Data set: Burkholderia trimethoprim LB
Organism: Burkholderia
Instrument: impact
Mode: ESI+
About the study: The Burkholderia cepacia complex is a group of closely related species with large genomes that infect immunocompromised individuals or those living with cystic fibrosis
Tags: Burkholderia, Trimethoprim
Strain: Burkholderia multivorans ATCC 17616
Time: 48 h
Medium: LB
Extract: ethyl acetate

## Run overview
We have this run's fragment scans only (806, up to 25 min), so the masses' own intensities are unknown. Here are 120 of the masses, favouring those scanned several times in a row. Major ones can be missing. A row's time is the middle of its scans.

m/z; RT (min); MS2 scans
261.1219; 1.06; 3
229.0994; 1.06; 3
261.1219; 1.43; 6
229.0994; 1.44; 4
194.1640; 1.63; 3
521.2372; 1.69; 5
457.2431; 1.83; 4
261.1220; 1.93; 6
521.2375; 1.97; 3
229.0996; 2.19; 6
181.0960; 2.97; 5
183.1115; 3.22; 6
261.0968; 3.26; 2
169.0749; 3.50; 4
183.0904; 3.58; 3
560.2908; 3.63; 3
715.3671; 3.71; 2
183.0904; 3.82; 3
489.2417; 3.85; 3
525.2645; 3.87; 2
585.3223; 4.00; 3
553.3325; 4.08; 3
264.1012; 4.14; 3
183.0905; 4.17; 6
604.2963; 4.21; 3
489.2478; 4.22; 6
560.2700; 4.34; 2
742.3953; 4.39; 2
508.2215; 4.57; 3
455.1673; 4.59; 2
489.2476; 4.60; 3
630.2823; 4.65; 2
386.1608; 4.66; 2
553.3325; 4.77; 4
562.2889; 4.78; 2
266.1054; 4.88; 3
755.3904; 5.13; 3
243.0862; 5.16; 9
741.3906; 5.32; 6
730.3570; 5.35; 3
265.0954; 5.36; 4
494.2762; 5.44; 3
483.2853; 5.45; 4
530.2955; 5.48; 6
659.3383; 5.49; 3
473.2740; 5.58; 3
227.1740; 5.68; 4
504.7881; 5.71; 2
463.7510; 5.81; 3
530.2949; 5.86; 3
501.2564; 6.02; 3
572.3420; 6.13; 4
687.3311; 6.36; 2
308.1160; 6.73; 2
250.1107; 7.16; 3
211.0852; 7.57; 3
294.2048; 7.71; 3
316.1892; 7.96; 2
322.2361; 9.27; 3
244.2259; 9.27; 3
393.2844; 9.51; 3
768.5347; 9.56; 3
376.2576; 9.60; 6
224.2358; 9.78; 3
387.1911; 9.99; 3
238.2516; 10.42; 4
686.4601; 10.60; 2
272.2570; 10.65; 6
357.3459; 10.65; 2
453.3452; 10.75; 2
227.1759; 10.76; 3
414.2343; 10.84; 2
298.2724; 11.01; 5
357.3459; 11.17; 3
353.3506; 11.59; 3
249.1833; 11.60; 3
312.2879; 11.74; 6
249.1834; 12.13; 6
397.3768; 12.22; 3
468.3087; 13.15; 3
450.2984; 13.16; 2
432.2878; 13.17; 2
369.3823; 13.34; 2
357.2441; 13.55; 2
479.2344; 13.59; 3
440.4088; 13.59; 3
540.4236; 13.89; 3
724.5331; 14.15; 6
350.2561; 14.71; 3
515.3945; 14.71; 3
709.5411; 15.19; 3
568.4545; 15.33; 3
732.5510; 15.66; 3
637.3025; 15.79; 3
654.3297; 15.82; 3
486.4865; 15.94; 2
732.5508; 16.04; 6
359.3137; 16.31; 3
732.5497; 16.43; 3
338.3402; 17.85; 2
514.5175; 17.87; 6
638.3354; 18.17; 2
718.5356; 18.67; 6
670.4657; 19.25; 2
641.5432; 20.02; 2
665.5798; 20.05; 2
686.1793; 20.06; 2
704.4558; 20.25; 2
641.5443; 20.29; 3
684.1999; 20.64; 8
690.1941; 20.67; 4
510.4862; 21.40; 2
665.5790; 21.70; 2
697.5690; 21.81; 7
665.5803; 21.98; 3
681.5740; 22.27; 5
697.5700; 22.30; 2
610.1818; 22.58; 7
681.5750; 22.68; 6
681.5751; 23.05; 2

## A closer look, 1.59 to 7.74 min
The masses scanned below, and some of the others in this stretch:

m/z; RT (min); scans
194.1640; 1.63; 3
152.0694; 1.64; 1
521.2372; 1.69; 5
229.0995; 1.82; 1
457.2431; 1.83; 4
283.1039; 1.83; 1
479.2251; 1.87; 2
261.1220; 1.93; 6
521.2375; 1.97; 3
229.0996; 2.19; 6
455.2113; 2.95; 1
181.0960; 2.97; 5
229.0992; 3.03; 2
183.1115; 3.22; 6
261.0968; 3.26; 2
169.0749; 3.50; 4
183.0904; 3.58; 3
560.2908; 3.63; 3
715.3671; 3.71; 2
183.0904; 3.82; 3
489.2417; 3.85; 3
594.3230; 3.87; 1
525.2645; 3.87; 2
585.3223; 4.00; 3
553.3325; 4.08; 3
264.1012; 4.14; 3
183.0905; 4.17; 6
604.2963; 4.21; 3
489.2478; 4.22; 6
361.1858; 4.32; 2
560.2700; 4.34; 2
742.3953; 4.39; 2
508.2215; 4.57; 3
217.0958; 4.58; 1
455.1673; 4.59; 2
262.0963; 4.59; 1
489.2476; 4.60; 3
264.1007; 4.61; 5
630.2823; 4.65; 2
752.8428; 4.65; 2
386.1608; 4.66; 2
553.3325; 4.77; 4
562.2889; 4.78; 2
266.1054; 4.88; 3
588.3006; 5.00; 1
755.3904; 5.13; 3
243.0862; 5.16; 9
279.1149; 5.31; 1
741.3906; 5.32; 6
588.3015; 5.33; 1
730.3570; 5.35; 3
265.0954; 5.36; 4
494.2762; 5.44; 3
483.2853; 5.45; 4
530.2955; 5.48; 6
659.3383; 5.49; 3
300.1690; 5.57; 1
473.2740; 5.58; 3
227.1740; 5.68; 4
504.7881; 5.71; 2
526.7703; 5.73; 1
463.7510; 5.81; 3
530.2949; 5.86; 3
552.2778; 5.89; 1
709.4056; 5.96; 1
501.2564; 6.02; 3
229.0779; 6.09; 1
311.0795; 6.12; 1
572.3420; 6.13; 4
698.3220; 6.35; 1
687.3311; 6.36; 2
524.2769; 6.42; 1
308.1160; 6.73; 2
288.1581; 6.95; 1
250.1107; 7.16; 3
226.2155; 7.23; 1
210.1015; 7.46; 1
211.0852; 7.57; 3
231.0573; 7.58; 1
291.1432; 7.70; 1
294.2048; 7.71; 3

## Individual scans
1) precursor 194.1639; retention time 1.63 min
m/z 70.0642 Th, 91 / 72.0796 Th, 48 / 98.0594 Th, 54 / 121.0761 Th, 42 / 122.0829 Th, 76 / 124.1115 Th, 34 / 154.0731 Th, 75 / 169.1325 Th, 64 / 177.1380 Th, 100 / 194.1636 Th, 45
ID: Likely formula C11H19N3 ([M+H]+, ion C11H20N3+).
Fragment ions:
- 70.0642 C4H8N+
- 72.0796 C4H10N+
- 121.0761 C7H9N2+
- 122.0829 C7H10N2+•
- 124.1115 C8H14N+
- 177.1380 C11H17N2+
- 194.1636 precursor

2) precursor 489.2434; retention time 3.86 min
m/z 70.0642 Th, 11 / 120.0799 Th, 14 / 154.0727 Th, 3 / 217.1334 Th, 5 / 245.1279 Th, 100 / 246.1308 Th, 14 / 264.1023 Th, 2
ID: Possibly a dimer of the ion at 245.1279. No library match. No confident formula. Small ions: 120.0799 C8H10N+, 70.0642 C4H8N+.

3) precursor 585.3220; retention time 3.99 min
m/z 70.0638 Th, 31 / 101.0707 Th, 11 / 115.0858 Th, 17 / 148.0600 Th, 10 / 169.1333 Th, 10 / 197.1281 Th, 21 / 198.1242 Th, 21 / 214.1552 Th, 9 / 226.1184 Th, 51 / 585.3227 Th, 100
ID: [M+H]+ of C26H44N6O9; a weak lead is CC(C)CC(NC(=O)C(CCC(N)=O)NC(=O)C1CCCN1C(=O)C(N)C(C)C)C(=O)NC(CCC(=O)O)C(=O)O or something close to it.
Fragment ions:
- 70.0638 C4H8N+
- 101.0707 C4H9N2O+
- 115.0858 C5H11N2O+
- 169.1333 C9H17N2O+
- 197.1281 C10H17N2O2+
- 585.3227 precursor
Structure candidates for C26H44N6O9 [M+H]+, most likely first:
- CC(C)CC(NC(=O)C(CCC(N)=O)NC(=O)C1CCCN1C(=O)C(N)C(C)C)C(=O)NC(CCC(=O)O)C(=O)O, p=0.13
- something else, p=0.87

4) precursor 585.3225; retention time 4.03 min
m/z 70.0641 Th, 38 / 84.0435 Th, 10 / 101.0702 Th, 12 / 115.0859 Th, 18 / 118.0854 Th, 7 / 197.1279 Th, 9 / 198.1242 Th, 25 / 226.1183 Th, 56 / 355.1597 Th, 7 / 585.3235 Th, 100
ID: [M+H]+ of C26H44N6O9; a weak lead is CC(C)CC(NC(=O)C(CCC(N)=O)NC(=O)C1CCCN1C(=O)C(N)C(C)C)C(=O)NC(CCC(=O)O)C(=O)O or something close to it. Likely class: Polypeptides.
Fragment ions:
- 70.0641 C4H8N+
- 84.0435 C4H6NO+
- 101.0702 C4H9N2O+
- 115.0859 C5H11N2O+
- 118.0854 C5H12NO2+
- 197.1279 C10H17N2O2+
- 355.1597 C15H23N4O6+
- 585.3235 precursor
Structure candidates for C26H44N6O9 [M+H]+, most likely first:
- CC(C)CC(NC(=O)C(CCC(N)=O)NC(=O)C1CCCN1C(=O)C(N)C(C)C)C(=O)NC(CCC(=O)O)C(=O)O, p=0.11
- something else, p=0.89

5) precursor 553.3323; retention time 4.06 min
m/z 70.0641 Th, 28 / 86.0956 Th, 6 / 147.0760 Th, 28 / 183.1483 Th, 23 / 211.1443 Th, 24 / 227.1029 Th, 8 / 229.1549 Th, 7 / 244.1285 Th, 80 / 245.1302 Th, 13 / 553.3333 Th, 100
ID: [M+H]+ of C26H44N6O7; a weak lead is CC(C)CC(N)C(=O)N1CCCC1C(=O)NC(C(=O)N1CCCC1C(=O)NC(CCC(N)=O)C(=O)O)C(C)C or something close to it.
Fragment ions:
- 70.0641 C4H8N+
- 86.0956 C5H12N+
- 147.0760 C5H11N2O3+
- 183.1483 C10H19N2O+
- 227.1029 C11H11N6+
- 244.1285 C10H18N3O4+
- 553.3333 precursor

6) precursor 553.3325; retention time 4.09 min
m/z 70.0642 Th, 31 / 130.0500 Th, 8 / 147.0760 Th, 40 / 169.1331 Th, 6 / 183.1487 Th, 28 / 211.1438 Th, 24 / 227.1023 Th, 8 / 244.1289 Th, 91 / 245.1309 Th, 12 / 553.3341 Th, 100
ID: [M+H]+ of C26H44N6O7; a weak lead is CC(C)CC(N)C(=O)N1CCCC1C(=O)NC(C(=O)N1CCCC1C(=O)NC(CCC(N)=O)C(=O)O)C(C)C or something close to it.
Fragment ions:
- 70.0642 C4H8N+
- 130.0500 C5H8NO3+
- 147.0760 C5H11N2O3+
- 169.1331 C9H17N2O+
- 183.1487 C10H19N2O+
- 211.1438 C11H19N2O2+
- 553.3341 precursor

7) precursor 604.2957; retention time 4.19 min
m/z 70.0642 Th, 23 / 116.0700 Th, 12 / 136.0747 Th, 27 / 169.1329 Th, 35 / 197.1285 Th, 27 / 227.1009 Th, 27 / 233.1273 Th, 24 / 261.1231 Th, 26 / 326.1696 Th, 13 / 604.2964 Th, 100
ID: [M+H]+ of C29H41N5O9; probably beta-casochemotide-1, CC(C)C(NC(=O)C1CCCN1C(=O)C(N)Cc1ccc(O)cc1)C(=O)NC(CCC(=O)O)C(=O)N1CCCC1C(=O)O or a near isomer. Likely class: Polypeptides.
Fragment ions:
- 70.0642 C4H8N+
- 116.0700 C5H10NO2+
- 136.0747 C8H10NO+
- 169.1329 C9H17N2O+
- 227.1009 C10H15N2O4+
- 233.1273 C13H17N2O2+
- 261.1231 C14H17N2O3+
- 326.1696 C15H24N3O5+
- 604.2964 precursor

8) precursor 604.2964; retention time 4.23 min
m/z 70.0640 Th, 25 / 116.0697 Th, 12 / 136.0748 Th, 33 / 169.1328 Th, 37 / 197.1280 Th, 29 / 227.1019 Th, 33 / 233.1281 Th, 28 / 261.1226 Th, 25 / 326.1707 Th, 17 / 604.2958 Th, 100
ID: [M+H]+ of C29H41N5O9; probably beta-casochemotide-1, CC(C)C(NC(=O)C1CCCN1C(=O)C(N)Cc1ccc(O)cc1)C(=O)NC(CCC(=O)O)C(=O)N1CCCC1C(=O)O or a near isomer. Likely class: Polypeptides.
Fragment ions:
- 70.0640 C4H8N+
- 116.0697 C5H10NO2+
- 136.0748 C8H10NO+
- 169.1328 C9H17N2O+
- 197.1280 C10H17N2O2+
- 227.1019 C10H15N2O4+
- 233.1281 C13H17N2O2+
- 261.1226 C14H17N2O3+
- 604.2958 precursor

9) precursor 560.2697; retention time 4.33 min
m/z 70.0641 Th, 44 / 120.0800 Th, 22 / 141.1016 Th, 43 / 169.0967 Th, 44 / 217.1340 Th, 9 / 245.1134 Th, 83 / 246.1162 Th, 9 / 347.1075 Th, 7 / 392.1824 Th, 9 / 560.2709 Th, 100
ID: [M+H]+ of C27H37N5O8; probably CC(N)C(=O)N1CCCC1C(=O)NC(Cc1ccccc1)C(=O)N1CCCC1C(=O)NC(CCC(=O)O)C(=O)O or a near isomer. Likely class: Polypeptides.
Fragment ions:
- 70.0641 C4H8N+
- 120.0800 C8H10N+
- 141.1016 C7H13N2O+
- 169.0967 C8H13N2O2+
- 245.1134 C13H15N3O2+•
- 392.1824 C24H26NO4+
- 560.2709 precursor

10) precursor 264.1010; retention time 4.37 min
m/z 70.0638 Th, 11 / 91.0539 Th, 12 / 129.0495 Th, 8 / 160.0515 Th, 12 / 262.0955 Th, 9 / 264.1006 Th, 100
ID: Tentative composition C17H14NO2+. A better scan would help confirm this.

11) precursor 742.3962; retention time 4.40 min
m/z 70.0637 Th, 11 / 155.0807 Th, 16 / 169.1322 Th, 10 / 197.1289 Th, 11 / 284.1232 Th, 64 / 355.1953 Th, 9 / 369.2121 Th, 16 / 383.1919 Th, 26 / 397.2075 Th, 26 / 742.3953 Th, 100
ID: [M+H]+ of C33H55N7O12; a weak lead is CCC(C)C(NC(=O)C(CCC(=O)O)NC(=O)CNC(=O)C1CCCN1C(=O)C(N)C(C)C)C(=O)NC(C(=O)NC(CCC(=O)O)C(=O)O)C(C)C or something close to it.
Fragment ions:
- 70.0637 C4H8N+
- 155.0807 C7H11N2O2+
- 169.1322 C9H17N2O+
- 369.2121 C17H29N4O5+
- 742.3953 precursor
Structure candidates for C33H55N7O12 [M+H]+, most likely first:
- CCC(C)C(NC(=O)C(CCC(=O)O)NC(=O)CNC(=O)C1CCCN1C(=O)C(N)C(C)C)C(=O)NC(C(=O)NC(CCC(=O)O)C(=O)O)C(C)C, p=0.34
- something else, p=0.66

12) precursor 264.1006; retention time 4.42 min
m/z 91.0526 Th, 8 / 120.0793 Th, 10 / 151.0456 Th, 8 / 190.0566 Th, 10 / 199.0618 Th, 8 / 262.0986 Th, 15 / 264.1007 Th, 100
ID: Tentative composition C17H14NO2+. A better scan would help confirm this.

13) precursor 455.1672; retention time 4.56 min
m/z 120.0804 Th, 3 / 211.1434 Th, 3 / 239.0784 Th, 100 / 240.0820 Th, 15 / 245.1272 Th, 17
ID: Tentative composition C24H24N4NaO4+.
Fragment ions:
- 239.0784 C12H12N2NaO2+
- 245.1272 C14H17N2O2+

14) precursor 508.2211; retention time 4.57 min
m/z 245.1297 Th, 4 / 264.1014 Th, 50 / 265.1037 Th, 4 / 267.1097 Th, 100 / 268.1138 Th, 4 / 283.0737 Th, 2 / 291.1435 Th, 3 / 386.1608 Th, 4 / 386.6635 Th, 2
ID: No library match. Formula candidates: C26H35N3NaO4S+ 0.12.

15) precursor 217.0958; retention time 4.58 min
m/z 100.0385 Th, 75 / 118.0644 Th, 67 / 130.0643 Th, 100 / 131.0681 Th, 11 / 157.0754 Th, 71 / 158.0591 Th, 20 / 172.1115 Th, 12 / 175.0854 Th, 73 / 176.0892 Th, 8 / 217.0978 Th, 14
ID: Tentatively N-Acetyl-beta-oxotryptamine, CC(=O)NCC(=O)c1c[nH]c2ccccc12 (C12H12N2O2, [M+H]+). Likely class: Indoles and derivatives.
Fragment ions:
- 100.0385 C4H6NO2+
- 118.0644 C8H8N+
- 130.0643 C9H8N+
- 157.0754 C10H9N2+
- 158.0591 C10H8NO+
- 175.0854 C10H11N2O+
- 217.0978 precursor
Structure candidates for C12H12N2O2 [M+H]+, most likely first:
- N-Acetyl-beta-oxotryptamine, CC(=O)NCC(=O)c1c[nH]c2ccccc12, p=0.61
- N-[(1S)-1-(1H-indol-3-yl)-2-oxoethyl]acetamide, CC(=O)NC(C=O)c1c[nH]c2ccccc12, p=0.04
- something else, p=0.35

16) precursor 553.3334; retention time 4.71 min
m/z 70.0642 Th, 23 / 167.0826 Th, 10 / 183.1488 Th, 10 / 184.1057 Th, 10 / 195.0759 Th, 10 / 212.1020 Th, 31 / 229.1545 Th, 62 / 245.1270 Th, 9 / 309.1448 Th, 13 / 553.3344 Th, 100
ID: Likely formula C26H44N6O7 ([M+H]+, ion C26H45N6O7+).
Fragment ions:
- 70.0642 C4H8N+
- 183.1488 C10H19N2O+
- 184.1057 C6H12N6O+•
- 195.0759 C9H11N2O3+
- 212.1020 C9H14N3O3+
- 245.1270 C14H17N2O2+
- 553.3344 precursor

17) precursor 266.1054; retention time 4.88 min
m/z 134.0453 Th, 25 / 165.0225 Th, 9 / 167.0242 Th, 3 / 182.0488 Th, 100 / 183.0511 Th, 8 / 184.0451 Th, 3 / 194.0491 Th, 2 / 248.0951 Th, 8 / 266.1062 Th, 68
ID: [M+H]+ of C11H15N5OS, probably CSc1nc(NCC=C(C)CO)c2[nH]cnc2n1. Likely class: Imidazopyrimidines.
Fragment ions:
- 134.0453 C5H4N5+
- 165.0225 C6H5N4S+ (piece *c1nc(SC)nc2nc[nH]c12)
- 182.0488 C6H8N5S+ (piece *Nc1nc(SC)nc2nc[nH]c12)
- 248.0951 C11H14N5S+
- 266.1062 precursor
Structure candidates for C11H15N5OS [M+H]+, most likely first:
- CSc1nc(NCC=C(C)CO)c2[nH]cnc2n1, p=0.73
- something else, p=0.27

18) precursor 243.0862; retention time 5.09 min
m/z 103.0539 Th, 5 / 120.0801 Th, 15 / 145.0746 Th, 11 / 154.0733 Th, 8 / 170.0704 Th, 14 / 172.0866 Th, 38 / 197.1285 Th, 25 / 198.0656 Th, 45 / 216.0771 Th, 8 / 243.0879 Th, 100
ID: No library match. No confident formula. Precursor loses CH3NO to 198.0656. Small ions: 170.0704 C10H8N3+, 145.0746 C9H9N2+, 120.0801 C8H10N+, 103.0539 C8H7+.

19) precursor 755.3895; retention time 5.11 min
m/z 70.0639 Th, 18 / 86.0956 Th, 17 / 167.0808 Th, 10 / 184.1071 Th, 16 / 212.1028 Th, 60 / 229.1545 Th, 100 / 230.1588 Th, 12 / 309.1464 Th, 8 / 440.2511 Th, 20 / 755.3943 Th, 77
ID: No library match. No confident formula. Small ions: 167.0808 C8H11N2O2+, 86.0956 C5H12N+.

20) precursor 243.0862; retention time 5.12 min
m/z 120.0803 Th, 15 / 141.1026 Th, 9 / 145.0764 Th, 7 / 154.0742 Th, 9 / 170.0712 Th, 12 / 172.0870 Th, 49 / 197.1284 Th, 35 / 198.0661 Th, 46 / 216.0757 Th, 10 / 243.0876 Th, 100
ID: The ion is C12H11N4O2+. A better scan would help confirm this.

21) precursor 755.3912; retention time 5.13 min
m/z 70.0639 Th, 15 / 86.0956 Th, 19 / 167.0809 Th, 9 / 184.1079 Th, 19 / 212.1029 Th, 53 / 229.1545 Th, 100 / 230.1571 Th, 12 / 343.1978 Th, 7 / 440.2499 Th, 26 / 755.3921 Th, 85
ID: Likely formula C33H54N8O12 ([M+H]+, ion C33H55N8O12+).
Fragment ions:
- 70.0639 C4H8N+
- 86.0956 C5H12N+
- 167.0809 C8H11N2O2+
- 184.1079 C8H14N3O2+
- 212.1029 C11H16O4+•
- 343.1978 C16H23N8O+
- 755.3921 precursor

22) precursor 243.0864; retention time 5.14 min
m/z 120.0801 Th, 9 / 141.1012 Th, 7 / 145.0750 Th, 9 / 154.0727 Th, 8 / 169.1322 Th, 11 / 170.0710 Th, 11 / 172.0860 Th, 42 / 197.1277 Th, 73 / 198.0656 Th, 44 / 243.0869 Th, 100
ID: Best structure, with high confidence: lumichrome, Cc1cc2nc3[nH]c(=O)[nH]c(=O)c3nc2cc1C (C12H10N4O2, [M+H]+). Likely class: Pteridines and derivatives.
Fragment ions:
- 145.0750 C9H9N2+
- 170.0710 C10H8N3+
- 172.0860 C10H10N3+
- 198.0656 C11H8N3O+
- 243.0869 precursor
Structure candidates for C12H10N4O2 [M+H]+, most likely first:
- lumichrome, Cc1cc2nc3[nH]c(=O)[nH]c(=O)c3nc2cc1C, p=0.95
- something else, p=0.05

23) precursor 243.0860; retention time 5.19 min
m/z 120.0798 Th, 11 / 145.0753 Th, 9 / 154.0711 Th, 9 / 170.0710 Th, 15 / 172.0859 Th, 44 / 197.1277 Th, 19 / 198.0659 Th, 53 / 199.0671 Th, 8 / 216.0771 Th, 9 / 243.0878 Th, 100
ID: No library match. No confident formula. Precursor loses CH3NO to 198.0659. Small ions: 172.0859 C10H10N3+, 145.0753 C9H9N2+, 120.0798 C8H10N+.

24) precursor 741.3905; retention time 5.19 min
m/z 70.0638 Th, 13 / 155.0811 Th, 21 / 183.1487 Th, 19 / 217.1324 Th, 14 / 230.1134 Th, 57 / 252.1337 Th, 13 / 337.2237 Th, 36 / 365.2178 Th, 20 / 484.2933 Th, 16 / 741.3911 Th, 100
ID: Likely formula C36H52N8O9 ([M+H]+, ion C36H53N8O9+).
Fragment ions:
- 70.0638 C4H8N+
- 155.0811 C7H11N2O2+
- 183.1487 C10H19N2O+
- 217.1324 C13H17N2O+
- 230.1134 C10H12N7+
- 252.1337 C12H18N3O3+
- 741.3911 precursor
Structure candidates for C36H52N8O9 [M+H]+, most likely first:
- CCC(C)C(NC(=O)C1CCCN1C(=O)CNC(=O)C1CCCN1C(=O)C(N)Cc1ccccc1)C(=O)N1CCCC1C(=O)NC(CC(N)=O)C(=O)O, p=0.47
- something else, p=0.53

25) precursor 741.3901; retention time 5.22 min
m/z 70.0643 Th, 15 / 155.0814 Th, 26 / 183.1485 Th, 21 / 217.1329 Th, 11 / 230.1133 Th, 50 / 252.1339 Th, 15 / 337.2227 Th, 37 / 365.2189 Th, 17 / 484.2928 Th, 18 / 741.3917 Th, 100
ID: Likely formula C36H52N8O9 ([M+H]+, ion C36H53N8O9+).
Fragment ions:
- 70.0643 C4H8N+
- 155.0814 C7H11N2O2+
- 183.1485 C10H19N2O+
- 217.1329 C13H17N2O+
- 741.3917 precursor
Structure candidates for C36H52N8O9 [M+H]+, most likely first:
- CCC(C)C(NC(=O)C1CCCN1C(=O)CNC(=O)C1CCCN1C(=O)C(N)Cc1ccccc1)C(=O)N1CCCC1C(=O)NC(CC(N)=O)C(=O)O, p=0.47
- something else, p=0.53

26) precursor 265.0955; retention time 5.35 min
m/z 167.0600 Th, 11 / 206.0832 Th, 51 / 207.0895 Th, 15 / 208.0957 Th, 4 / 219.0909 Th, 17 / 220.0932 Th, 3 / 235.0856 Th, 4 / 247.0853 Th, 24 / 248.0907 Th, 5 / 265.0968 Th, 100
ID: [M+H]+ of C16H12N2O2, probably Perlolyrine, OCc1ccc(-c2nccc3c2[nH]c2ccccc23)o1.
Fragment ions:
- 167.0600 C11H7N2+ (piece *c1nccc2c1[nH]c1ccccc12)
- 206.0832 C14H10N2+•
- 219.0909 C15H11N2+
- 235.0856 C15H11N2O+
- 247.0853 C16H11N2O+
- 265.0968 precursor
Structure candidates for C16H12N2O2 [M+H]+, most likely first:
- Perlolyrine, OCc1ccc(-c2nccc3c2[nH]c2ccccc23)o1, p=0.74
- something else, p=0.26

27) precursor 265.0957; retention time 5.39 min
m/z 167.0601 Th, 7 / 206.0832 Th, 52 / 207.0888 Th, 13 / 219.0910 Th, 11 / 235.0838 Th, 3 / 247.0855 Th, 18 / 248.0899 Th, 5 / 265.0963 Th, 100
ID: [M+H]+ of C16H12N2O2, probably Perlolyrine, OCc1ccc(-c2nccc3c2[nH]c2ccccc23)o1.
Fragment ions:
- 167.0601 C11H7N2+ (piece *c1nccc2c1[nH]c1ccccc12)
- 206.0832 C14H10N2+•
- 219.0910 C15H11N2+
- 247.0855 C16H11N2O+
- 265.0963 precursor
Structure candidates for C16H12N2O2 [M+H]+, most likely first:
- Perlolyrine, OCc1ccc(-c2nccc3c2[nH]c2ccccc23)o1, p=0.74
- something else, p=0.26

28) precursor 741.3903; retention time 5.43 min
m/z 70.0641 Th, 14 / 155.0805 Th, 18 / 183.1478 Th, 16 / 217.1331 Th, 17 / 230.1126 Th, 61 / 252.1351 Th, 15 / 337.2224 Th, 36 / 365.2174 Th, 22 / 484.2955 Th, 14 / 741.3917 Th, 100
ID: Likely formula C36H52N8O9 ([M+H]+, ion C36H53N8O9+).
Fragment ions:
- 70.0641 C4H8N+
- 155.0805 C7H11N2O2+
- 183.1478 C10H19N2O+
- 217.1331 C13H17N2O+
- 337.2224 C17H29N4O3+
- 484.2955 C19H42N5O9+
- 741.3917 precursor
Structure candidates for C36H52N8O9 [M+H]+, most likely first:
- CCC(C)C(NC(=O)C1CCCN1C(=O)CNC(=O)C1CCCN1C(=O)C(N)Cc1ccccc1)C(=O)N1CCCC1C(=O)NC(CC(N)=O)C(=O)O, p=0.47
- something else, p=0.53

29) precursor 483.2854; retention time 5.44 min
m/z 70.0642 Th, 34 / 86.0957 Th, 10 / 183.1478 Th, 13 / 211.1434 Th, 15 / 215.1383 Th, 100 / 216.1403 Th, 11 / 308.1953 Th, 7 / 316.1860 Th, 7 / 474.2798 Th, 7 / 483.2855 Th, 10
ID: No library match. No confident formula. Small ions: 86.0957 C5H12N+, 70.0642 C4H8N+.

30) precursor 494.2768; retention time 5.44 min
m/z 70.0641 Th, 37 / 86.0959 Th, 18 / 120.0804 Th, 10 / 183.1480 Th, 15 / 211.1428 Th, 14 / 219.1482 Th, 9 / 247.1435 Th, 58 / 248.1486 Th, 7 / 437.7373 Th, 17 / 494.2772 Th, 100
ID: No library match. Formula candidates: C32H36N3O2+ 0.26. Small ions: 120.0804 C8H10N+, 86.0959 C5H12N+, 70.0641 C4H8N+.

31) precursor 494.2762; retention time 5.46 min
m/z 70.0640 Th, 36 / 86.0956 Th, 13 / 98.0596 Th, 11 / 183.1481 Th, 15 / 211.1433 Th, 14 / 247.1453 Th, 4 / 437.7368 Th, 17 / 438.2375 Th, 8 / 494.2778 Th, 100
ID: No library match. No confident formula. Small ions: 98.0596 C5H8NO+, 86.0956 C5H12N+, 70.0640 C4H8N+.

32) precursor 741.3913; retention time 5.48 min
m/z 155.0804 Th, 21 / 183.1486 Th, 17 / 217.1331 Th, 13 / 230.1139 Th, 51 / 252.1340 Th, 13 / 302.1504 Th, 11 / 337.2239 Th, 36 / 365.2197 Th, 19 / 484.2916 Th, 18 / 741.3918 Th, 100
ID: Likely formula C36H52N8O9 ([M+H]+, ion C36H53N8O9+).
Fragment ions:
- 155.0804 C7H11N2O2+
- 183.1486 C10H19N2O+
- 217.1331 C13H17N2O+
- 230.1139 C10H12N7+
- 252.1340 C14H20O4+•
- 365.2197 C23H29N2O2+
- 741.3918 precursor
Structure candidates for C36H52N8O9 [M+H]+, most likely first:
- CCC(C)C(NC(=O)C1CCCN1C(=O)CNC(=O)C1CCCN1C(=O)C(N)Cc1ccccc1)C(=O)N1CCCC1C(=O)NC(CC(N)=O)C(=O)O, p=0.47
- something else, p=0.53

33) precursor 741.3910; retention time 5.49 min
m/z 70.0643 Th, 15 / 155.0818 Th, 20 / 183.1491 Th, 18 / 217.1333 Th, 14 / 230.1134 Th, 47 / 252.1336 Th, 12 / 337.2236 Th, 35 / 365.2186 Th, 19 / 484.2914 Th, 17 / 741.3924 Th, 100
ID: Likely formula C36H52N8O9 ([M+H]+, ion C36H53N8O9+).
Fragment ions:
- 70.0643 C4H8N+
- 183.1491 C10H19N2O+
- 230.1134 C10H12N7+
- 252.1336 C12H18N3O3+
- 365.2186 C19H25N8+
- 741.3924 precursor
Structure candidates for C36H52N8O9 [M+H]+, most likely first:
- CCC(C)C(NC(=O)C1CCCN1C(=O)CNC(=O)C1CCCN1C(=O)C(N)Cc1ccccc1)C(=O)N1CCCC1C(=O)NC(CC(N)=O)C(=O)O, p=0.47
- something else, p=0.53

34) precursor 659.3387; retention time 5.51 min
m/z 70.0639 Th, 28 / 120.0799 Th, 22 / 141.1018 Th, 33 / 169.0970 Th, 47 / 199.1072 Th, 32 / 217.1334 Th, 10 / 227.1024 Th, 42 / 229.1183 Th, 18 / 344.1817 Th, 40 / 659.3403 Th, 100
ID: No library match. No confident formula. Small ions: 141.1018 C7H13N2O+, 120.0799 C8H10N+.

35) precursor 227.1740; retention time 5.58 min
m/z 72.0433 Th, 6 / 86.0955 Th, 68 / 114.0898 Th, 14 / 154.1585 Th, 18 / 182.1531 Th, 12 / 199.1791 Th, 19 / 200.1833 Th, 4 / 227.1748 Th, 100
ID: [M+H]+ of C12H22N2O2; a weak lead is Cyclo(L-leucyl-leucyl), CC(C)CC1NC(=O)C(CC(C)C)NC1=O or something close to it. Likely class: Carboxylic acids and derivatives.
Fragment ions:
- 72.0433 C3H6NO+
- 86.0955 C5H12N+
- 114.0898 C6H12NO+
- 154.1585 C10H20N+
- 182.1531 C11H20NO+
- 199.1791 C11H23N2O+
- 227.1748 precursor

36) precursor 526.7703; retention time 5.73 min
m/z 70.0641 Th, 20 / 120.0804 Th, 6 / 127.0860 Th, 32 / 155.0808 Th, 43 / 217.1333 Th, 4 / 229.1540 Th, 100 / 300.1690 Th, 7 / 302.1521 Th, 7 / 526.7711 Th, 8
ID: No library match. No confident formula. Small ions: 155.0808 C7H11N2O2+, 127.0860 C6H11N2O+, 120.0804 C8H10N+, 70.0641 C4H8N+.

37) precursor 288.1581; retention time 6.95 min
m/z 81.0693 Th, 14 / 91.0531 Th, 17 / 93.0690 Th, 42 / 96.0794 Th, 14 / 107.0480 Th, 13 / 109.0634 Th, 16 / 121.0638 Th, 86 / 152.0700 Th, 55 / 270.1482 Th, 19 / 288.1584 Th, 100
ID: Likely formula C17H21NO3 ([M+H]+, ion C17H22NO3+).
Fragment ions:
- 81.0693 C6H9+
- 91.0531 C7H7+
- 93.0690 C7H9+
- 96.0794 C6H10N+
- 107.0480 C7H7O+
- 109.0634 C7H9O+
- 121.0638 C8H9O+
- 152.0700 C8H10NO2+
- 270.1482 C17H20NO2+
- 288.1584 precursor

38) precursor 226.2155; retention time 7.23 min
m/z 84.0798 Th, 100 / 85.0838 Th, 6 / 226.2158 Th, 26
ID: Tentative composition C14H28NO+. Another ion of the same compound would help confirm this.
Fragment ions:
- 84.0798 C5H10N+
- 226.2158 precursor

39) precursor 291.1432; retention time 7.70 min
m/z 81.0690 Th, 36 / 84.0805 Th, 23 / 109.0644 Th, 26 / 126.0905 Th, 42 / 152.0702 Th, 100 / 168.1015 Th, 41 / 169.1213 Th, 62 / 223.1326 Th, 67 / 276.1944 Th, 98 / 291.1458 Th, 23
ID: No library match. No confident formula. Small ions: 169.1213 C10H17O2+, 168.1015 C9H14NO2+, 152.0702 C8H10NO2+, 126.0905 C7H12NO+, 109.0644 C7H9O+, 84.0805 C5H10N+, 81.0690 C6H9+.

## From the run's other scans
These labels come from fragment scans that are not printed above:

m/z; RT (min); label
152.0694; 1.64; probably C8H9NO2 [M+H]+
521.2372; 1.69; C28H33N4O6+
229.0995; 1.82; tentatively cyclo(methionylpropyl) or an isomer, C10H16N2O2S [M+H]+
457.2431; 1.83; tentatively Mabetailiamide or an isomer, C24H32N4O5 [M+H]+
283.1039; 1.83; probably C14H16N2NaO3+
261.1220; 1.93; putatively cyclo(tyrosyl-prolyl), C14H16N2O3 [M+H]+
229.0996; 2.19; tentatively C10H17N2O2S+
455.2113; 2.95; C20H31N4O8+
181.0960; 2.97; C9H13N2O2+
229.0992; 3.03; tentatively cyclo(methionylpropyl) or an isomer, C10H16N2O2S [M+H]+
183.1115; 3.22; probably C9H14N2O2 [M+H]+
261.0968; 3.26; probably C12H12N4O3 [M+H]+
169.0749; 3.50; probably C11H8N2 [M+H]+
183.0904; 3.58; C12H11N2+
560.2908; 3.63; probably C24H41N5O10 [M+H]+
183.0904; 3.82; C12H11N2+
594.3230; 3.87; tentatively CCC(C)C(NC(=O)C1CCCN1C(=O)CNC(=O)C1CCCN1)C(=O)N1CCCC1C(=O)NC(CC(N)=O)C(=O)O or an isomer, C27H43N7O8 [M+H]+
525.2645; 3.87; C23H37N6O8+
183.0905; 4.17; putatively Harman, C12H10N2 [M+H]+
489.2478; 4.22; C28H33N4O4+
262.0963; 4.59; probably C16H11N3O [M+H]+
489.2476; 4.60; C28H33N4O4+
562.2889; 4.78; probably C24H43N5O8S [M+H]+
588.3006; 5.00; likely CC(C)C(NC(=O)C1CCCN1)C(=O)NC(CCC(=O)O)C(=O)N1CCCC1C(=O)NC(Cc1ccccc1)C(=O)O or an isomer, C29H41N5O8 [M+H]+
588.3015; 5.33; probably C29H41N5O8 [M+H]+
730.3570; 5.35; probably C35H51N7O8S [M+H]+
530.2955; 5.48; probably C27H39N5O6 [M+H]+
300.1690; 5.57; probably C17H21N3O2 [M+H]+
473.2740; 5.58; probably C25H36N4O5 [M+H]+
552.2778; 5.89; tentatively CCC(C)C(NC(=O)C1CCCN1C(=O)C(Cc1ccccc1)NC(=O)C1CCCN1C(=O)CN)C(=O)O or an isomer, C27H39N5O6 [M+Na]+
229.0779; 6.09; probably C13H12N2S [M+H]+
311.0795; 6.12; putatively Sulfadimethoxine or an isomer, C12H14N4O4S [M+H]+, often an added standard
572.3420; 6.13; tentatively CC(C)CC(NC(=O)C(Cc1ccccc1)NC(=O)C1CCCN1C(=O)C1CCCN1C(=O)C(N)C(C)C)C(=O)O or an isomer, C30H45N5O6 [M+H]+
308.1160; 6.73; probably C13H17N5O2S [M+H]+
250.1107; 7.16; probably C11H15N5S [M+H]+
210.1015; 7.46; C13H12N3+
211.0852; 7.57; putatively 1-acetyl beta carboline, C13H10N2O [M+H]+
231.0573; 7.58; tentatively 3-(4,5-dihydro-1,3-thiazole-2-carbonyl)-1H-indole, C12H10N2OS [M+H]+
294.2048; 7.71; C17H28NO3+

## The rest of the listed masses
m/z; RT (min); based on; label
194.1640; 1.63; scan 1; probably C11H19N3 [M+H]+
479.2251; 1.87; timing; probably [M+Na]+ of the molecule that gives 457.2431 (tentatively Mabetailiamide or an isomer)
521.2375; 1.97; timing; probably [2M+H]+ of the molecule that gives 261.1220 (putatively cyclo(tyrosyl-prolyl))
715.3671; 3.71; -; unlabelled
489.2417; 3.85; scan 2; unlabelled
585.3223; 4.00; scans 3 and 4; tentatively CC(C)CC(NC(=O)C(CCC(N)=O)NC(=O)C1CCCN1C(=O)C(N)C(C)C)C(=O)NC(CCC(=O)O)C(=O)O or an isomer, C26H44N6O9 [M+H]+
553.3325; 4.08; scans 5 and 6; tentatively CC(C)CC(N)C(=O)N1CCCC1C(=O)NC(C(=O)N1CCCC1C(=O)NC(CCC(N)=O)C(=O)O)C(C)C or an isomer, C26H44N6O7 [M+H]+
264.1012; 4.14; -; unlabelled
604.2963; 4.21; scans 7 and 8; likely beta-casochemotide-1 or an isomer, C29H41N5O9 [M+H]+
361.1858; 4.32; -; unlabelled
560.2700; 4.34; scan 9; likely CC(N)C(=O)N1CCCC1C(=O)NC(Cc1ccccc1)C(=O)N1CCCC1C(=O)NC(CCC(=O)O)C(=O)O or an isomer, C27H37N5O8 [M+H]+
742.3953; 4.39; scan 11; tentatively CCC(C)C(NC(=O)C(CCC(=O)O)NC(=O)CNC(=O)C1CCCN1C(=O)C(N)C(C)C)C(=O)NC(C(=O)NC(CCC(=O)O)C(=O)O)C(C)C or an isomer, C33H55N7O12 [M+H]+
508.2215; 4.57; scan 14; unlabelled
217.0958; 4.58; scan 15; tentatively N-Acetyl-beta-oxotryptamine, C12H12N2O2 [M+H]+
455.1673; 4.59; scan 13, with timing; probably [2M+Na]+ of the molecule that gives 217.0958 (tentatively N-Acetyl-beta-oxotryptamine)
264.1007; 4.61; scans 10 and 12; tentatively C17H14NO2+
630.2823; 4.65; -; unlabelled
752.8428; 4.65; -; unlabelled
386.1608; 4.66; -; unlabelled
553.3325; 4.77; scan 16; probably C26H44N6O7 [M+H]+
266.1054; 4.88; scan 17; likely CSc1nc(NCC=C(C)CO)c2[nH]cnc2n1, C11H15N5OS [M+H]+
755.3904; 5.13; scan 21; probably C33H54N8O12 [M+H]+
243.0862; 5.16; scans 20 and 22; lumichrome, C12H10N4O2 [M+H]+
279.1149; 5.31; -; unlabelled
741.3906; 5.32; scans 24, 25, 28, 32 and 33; probably C36H52N8O9 [M+H]+
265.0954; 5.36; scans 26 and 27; likely Perlolyrine, C16H12N2O2 [M+H]+
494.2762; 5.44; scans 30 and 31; unlabelled
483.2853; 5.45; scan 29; unlabelled
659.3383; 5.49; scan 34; unlabelled
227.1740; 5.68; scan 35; tentatively Cyclo(L-leucyl-leucyl) or an isomer, C12H22N2O2 [M+H]+
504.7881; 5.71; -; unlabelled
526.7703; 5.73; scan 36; unlabelled
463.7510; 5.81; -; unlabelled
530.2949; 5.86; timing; probably [M+H]+ of the molecule that gives 552.2778 (C27H39N5O6)
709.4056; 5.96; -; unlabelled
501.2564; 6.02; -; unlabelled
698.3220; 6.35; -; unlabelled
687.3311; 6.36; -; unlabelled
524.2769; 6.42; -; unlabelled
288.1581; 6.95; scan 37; probably C17H21NO3 [M+H]+
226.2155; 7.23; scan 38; tentatively C14H28NO+
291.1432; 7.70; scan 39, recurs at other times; unlabelled (perhaps background, or a peak's tail)

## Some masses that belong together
- At 1.83 min, 2 masses probably come from one molecule, tentatively Mabetailiamide or an isomer (C24H32N4O5): 457.2431 [M+H]+ and 479.2251 [M+Na]+.
- At 1.93 min, 2 masses probably come from one molecule, putatively cyclo(tyrosyl-prolyl) (C14H16N2O3): 261.1220 [M+H]+ and 521.2375 [2M+H]+.
- At 4.58 min, 2 masses probably come from one molecule, tentatively N-Acetyl-beta-oxotryptamine (C12H12N2O2): 217.0958 [M+H]+ and 455.1673 [2M+Na]+.
- At 5.89 min, 2 masses probably come from one molecule, tentatively CCC(C)C(NC(=O)C1CCCN1C(=O)C(Cc1ccccc1)NC(=O)C1CCCN1C(=O)CN)C(=O)O or an isomer (C27H39N5O6): 552.2778 [M+Na]+ and 530.2949 [M+H]+.